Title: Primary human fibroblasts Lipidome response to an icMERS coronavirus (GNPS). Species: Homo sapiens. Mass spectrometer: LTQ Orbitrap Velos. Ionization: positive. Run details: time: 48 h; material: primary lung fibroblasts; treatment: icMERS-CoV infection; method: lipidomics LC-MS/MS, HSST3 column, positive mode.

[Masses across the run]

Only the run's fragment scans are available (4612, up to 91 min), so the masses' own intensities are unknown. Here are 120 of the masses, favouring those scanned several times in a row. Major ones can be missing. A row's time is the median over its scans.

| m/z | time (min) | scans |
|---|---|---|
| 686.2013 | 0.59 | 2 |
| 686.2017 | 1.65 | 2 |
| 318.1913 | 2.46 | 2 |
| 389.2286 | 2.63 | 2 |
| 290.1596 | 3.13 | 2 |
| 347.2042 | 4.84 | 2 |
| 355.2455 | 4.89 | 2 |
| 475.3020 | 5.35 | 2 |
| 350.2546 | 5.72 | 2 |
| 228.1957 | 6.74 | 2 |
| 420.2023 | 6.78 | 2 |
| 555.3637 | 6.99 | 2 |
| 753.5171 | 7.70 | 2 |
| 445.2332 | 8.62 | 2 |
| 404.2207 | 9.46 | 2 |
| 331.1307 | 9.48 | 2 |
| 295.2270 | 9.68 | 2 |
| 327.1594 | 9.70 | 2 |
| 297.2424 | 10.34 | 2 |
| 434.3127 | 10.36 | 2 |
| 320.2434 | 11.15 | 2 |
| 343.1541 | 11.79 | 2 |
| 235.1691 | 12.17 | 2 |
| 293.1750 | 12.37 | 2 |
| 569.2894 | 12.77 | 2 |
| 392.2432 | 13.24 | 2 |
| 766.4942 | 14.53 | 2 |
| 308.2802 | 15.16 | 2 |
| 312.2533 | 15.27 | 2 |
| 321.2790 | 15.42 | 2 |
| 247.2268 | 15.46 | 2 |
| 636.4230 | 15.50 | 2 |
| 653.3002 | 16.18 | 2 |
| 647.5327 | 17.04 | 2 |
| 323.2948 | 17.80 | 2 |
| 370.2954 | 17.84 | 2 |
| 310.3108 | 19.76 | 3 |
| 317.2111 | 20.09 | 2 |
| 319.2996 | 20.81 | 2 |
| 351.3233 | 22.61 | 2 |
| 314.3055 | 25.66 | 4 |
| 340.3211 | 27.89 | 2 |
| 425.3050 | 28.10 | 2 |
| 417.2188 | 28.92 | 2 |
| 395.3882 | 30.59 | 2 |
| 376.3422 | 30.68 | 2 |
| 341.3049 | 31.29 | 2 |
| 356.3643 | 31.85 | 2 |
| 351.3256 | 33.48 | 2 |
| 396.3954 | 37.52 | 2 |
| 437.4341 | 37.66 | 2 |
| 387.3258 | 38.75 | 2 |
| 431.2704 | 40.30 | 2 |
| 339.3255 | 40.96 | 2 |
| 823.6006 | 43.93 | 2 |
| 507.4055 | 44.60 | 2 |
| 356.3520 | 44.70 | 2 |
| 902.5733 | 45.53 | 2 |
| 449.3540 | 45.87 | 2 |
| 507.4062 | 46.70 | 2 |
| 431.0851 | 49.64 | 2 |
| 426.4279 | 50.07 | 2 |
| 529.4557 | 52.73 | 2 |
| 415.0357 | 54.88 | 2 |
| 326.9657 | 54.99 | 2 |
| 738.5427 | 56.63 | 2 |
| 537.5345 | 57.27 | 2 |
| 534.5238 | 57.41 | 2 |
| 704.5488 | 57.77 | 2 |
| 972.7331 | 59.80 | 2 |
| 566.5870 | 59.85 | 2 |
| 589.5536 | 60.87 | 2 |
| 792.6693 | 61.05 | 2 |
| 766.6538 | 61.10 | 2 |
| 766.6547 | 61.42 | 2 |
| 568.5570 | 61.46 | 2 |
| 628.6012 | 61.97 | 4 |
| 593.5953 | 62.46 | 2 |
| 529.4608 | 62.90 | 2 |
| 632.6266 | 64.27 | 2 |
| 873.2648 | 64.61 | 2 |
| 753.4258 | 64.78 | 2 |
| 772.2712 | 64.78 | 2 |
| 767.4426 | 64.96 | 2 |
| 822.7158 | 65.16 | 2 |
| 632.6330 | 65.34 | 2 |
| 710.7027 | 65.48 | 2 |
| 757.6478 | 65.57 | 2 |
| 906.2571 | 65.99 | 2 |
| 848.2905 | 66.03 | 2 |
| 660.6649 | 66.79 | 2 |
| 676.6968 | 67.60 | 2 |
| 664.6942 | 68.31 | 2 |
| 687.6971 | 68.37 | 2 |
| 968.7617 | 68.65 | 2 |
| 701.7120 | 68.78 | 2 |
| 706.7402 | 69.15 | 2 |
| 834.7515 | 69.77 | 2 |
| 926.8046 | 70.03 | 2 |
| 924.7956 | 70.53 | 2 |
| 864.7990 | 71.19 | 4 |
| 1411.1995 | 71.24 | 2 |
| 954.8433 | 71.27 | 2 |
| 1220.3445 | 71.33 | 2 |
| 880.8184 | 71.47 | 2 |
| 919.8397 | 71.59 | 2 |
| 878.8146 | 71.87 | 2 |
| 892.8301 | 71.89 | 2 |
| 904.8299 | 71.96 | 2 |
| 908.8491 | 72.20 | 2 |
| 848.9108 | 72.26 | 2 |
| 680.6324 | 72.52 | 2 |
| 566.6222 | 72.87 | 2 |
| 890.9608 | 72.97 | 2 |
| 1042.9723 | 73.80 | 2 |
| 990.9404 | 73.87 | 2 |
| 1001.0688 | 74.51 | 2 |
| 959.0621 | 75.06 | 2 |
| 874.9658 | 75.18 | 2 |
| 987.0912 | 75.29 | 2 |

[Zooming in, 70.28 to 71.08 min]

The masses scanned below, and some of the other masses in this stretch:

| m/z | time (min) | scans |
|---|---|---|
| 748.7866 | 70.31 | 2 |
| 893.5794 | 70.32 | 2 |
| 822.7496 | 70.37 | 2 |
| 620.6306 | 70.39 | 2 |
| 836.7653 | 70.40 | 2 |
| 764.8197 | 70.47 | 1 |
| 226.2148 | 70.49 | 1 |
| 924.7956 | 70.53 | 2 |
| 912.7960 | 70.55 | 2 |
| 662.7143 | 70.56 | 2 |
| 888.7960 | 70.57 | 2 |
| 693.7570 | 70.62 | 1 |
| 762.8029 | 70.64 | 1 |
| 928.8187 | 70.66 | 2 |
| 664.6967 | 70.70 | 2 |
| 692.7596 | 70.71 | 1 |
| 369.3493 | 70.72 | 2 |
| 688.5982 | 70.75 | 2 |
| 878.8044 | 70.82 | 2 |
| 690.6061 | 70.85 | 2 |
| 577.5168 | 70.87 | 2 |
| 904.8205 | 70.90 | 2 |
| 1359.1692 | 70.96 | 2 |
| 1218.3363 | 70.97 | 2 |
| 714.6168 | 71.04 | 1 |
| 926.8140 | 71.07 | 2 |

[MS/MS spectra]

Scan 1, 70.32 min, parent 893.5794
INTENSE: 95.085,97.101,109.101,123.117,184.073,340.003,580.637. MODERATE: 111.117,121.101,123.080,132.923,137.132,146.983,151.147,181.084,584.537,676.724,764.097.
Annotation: Small ions: 137.132 C10H17+, 123.117 C9H15+, 121.101 C9H13+, 111.117 C8H15+, 109.101 C8H13+, 97.101 C7H13+, 95.085 C7H11+.

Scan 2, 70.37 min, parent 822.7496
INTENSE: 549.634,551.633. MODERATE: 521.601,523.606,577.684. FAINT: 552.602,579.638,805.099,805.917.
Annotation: Composition C51H100NO6+; not identified further. A better scan would help confirm this.

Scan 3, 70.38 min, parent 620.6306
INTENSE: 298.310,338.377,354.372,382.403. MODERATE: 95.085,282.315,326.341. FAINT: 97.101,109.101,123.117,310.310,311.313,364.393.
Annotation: Composition C41H82NO2+; not identified further.
Peak assignments: 382.403 C25H52NO+; 364.393 C25H50N+; 354.372 C23H48NO+; 338.377 C23H48N+; 326.341 C21H44NO+; 298.310 C19H40NO+; 282.315 C19H40N+; 109.101 C8H13+; 95.085 C7H11+

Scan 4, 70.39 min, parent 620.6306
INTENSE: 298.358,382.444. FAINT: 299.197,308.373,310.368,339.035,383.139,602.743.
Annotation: Composition C41H82NO2+; not identified further. A better scan would help confirm this.

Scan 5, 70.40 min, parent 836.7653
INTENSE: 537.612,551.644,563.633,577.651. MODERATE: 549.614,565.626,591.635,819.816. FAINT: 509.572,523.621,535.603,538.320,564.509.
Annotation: Composition C52H102NO6+; not identified further. Likely class: Glycerolipids. A better scan would help confirm this.
Peak assignments: 565.626 C39H81O+

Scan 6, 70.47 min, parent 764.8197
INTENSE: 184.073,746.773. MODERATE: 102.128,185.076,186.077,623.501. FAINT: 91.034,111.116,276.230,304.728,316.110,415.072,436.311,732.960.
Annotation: Small ions: 111.116 C8H15+, 102.128 C6H16N+.

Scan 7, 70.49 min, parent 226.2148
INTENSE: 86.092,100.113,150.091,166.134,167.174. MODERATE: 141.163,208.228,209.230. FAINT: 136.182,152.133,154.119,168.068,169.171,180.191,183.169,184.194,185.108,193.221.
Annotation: Ion formula probably C14H28NO+. A better scan would help confirm this. Some main peaks are unassigned, so the spectrum may be mixed.

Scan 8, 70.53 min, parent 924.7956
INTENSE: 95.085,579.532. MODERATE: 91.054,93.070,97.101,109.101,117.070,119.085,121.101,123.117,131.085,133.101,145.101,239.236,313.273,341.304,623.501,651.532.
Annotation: triacylglycerol; TG 56:6; C59H102O6; [M+NH4]+.
Peak assignments: 651.532 C43H71O4+; 623.501 C41H67O4+; 579.532 C37H71O4+; 341.304 C21H41O3+; 313.273 C19H37O3+; 239.236 C16H31O+; 145.101 C11H13+; 133.101 C10H13+; 131.085 C10H11+; 123.117 C9H15+; 121.101 C9H13+; 119.085 C9H11+; 117.070 C9H9+; 109.101 C8H13+; 97.101 C7H13+; 95.085 C7H11+; 93.070 C7H9+; 91.054 C7H7+

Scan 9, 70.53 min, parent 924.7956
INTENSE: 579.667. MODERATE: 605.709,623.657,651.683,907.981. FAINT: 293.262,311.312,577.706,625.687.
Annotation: Ion formula probably C59H106NO6+. A better scan would help confirm this.

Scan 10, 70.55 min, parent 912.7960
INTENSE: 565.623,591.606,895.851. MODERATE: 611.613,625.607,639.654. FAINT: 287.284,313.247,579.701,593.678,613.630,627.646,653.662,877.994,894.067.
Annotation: Ion formula probably C58H106NO6+.
Peak assignments: 627.646 C44H83O+; 625.607 C40H81O4+; 613.630 C43H81O+; 611.613 C43H79O+; 591.606 C40H79O2+; 565.623 C39H81O+

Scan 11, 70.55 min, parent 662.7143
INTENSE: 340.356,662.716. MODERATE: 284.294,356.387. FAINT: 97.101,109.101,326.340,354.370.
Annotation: Ion formula probably C45H92NO+.
Peak assignments: 662.716 C45H92NO+ (precursor); 356.387 C23H50NO+; 340.356 C22H46NO+; 326.340 C21H44NO+; 284.294 C18H38NO+
Structure candidates for C45H91NO [M+H]+, most likely first: CCCCCCCCCCCCCCCCCCCCCCCNC(=O)CCCCCCCCCCCCCCCCCCCCC (in silico) 17%; not listed 83%

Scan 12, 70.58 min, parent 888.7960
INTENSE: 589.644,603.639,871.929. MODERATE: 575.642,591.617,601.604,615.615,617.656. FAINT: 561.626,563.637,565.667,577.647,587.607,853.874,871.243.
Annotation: Ion formula probably C56H106NO6+. A better scan would help confirm this.

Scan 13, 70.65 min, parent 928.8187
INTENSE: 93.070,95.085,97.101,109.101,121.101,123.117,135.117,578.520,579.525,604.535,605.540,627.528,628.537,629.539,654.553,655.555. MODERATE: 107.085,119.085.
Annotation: Ion formula probably C59H108NO6+. The selected precursor is its M+2 isotope peak.

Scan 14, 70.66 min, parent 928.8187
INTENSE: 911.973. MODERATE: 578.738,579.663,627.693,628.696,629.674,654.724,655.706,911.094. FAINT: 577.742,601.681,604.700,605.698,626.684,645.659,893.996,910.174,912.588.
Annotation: Ion formula probably C59H108NO6+. The selected precursor is its M+2 isotope peak.

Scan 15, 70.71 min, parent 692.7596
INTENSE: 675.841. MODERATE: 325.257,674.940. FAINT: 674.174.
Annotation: Reads as inorganic or metal-containing ion. A better scan would help confirm this.

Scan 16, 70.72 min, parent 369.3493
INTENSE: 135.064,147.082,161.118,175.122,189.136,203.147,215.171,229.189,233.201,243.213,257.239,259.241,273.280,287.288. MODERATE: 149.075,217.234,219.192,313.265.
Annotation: Ion formula probably C27H45+. A better scan would help confirm this. Some main peaks are unassigned, so the spectrum may be mixed.

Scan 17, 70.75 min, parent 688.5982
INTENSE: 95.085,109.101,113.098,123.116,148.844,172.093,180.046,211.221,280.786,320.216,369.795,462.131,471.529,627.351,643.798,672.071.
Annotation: Ion formula probably C47H78NO2+. A better scan would help confirm this.

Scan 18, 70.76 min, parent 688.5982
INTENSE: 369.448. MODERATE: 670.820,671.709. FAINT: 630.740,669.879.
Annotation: Ion formula probably C47H78NO2+. A better scan would help confirm this. Some main peaks are unassigned, so the spectrum may be mixed.

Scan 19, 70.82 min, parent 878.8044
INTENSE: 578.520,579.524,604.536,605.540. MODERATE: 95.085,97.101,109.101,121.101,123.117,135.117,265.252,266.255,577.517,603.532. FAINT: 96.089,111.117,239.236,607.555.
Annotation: Small ions: 135.117 C10H15+, 123.117 C9H15+, 121.101 C9H13+, 111.117 C8H15+, 109.101 C8H13+, 97.101 C7H13+, 95.085 C7H11+.

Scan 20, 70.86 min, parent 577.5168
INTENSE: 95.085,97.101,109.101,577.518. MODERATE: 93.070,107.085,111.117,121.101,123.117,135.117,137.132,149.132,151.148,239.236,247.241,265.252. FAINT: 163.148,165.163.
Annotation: Composition C37H69O4+; not identified further. Likely class: Glycerolipids.
Peak assignments: 577.518 C37H69O4+ (precursor); 265.252 C18H33O+; 247.241 C18H31+; 239.236 C16H31O+; 165.163 C12H21+; 163.148 C12H19+; 151.148 C11H19+; 149.132 C11H17+; 137.132 C10H17+; 135.117 C10H15+; 123.117 C9H15+; 121.101 C9H13+; 111.117 C8H15+; 109.101 C8H13+; 107.085 C8H11+; 97.101 C7H13+; 95.085 C7H11+; 93.070 C7H9+

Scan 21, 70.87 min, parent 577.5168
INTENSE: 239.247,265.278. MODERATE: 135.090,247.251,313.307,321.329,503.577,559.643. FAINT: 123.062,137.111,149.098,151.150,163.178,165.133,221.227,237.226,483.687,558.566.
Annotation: Composition C37H69O4+; not identified further. A better scan would help confirm this.

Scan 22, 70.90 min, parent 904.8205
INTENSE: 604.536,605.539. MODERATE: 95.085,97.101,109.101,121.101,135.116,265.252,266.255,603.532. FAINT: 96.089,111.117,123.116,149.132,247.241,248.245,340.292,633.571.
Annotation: Ion formula probably C57H108NO6+. The selected precursor is its M+2 isotope peak.

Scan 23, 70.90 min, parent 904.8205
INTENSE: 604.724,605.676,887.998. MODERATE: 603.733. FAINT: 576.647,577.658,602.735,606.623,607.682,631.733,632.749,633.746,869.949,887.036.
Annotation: Ion formula probably C57H108NO6+. The selected precursor is its M+2 isotope peak.

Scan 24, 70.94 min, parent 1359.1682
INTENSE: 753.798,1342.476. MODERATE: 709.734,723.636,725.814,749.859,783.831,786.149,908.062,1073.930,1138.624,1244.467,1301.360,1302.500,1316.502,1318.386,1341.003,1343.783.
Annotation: Ion formula probably C94H152NO4+. This ion alone may not settle the call. Some main peaks are unassigned, so the spectrum may be mixed.

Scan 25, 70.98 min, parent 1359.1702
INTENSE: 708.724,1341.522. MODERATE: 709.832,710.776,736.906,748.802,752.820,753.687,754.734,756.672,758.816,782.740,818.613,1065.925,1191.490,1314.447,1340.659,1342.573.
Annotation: Ion formula probably C94H152NO4+. This ion alone may not settle the call.

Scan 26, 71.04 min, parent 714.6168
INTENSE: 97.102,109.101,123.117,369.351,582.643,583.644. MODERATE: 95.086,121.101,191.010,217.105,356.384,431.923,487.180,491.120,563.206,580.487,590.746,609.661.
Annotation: Level 3: CE 22:6 | C49H76O2 | [M+NH4]+.
Peak assignments: 369.351 C27H45+; 123.117 C9H15+; 121.101 C9H13+; 109.101 C8H13+; 97.102 C7H13+; 95.086 C7H11+

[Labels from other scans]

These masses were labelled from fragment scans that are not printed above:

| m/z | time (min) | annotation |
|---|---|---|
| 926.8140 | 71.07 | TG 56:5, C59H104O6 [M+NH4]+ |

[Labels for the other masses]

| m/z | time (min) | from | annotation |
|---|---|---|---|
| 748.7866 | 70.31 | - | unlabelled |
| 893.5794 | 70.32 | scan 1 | unlabelled |
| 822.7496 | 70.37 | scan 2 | probably C51H100NO6+ |
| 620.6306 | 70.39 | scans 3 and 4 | C41H82NO2+ |
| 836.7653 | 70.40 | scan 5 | probably C52H102NO6+ |
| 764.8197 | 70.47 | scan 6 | unlabelled |
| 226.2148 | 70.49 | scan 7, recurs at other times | tentatively C14H28NO+ (the spectrum may be mixed) (perhaps background, or a peak's tail) |
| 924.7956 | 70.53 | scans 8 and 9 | TG 56:6, C59H102O6 [M+NH4]+ |
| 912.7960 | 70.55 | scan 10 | tentatively C58H106NO6+ |
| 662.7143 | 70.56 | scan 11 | tentatively C45H92NO+ |
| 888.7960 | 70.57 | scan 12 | tentatively C56H106NO6+ |
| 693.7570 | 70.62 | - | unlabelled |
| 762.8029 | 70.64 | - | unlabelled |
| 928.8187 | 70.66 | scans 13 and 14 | perhaps an isotope peak of C59H108NO6+ |
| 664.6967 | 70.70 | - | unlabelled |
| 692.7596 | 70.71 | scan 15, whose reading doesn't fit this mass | unlabelled |
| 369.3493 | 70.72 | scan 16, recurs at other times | tentatively C27H45+ (the spectrum may be mixed) (perhaps background, or a peak's tail) |
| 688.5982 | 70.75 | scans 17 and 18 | tentatively C47H78NO2+ |
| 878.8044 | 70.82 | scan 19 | unlabelled |
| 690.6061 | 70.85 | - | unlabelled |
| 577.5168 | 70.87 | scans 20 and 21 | C37H69O4+ |
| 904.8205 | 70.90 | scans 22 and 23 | perhaps an isotope peak of C57H108NO6+ |
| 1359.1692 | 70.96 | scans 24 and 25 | tentatively C94H152NO4+ (the spectrum may be mixed) |
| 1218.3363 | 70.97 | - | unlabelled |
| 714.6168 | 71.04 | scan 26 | CE 22:6, C49H76O2 [M+NH4]+ |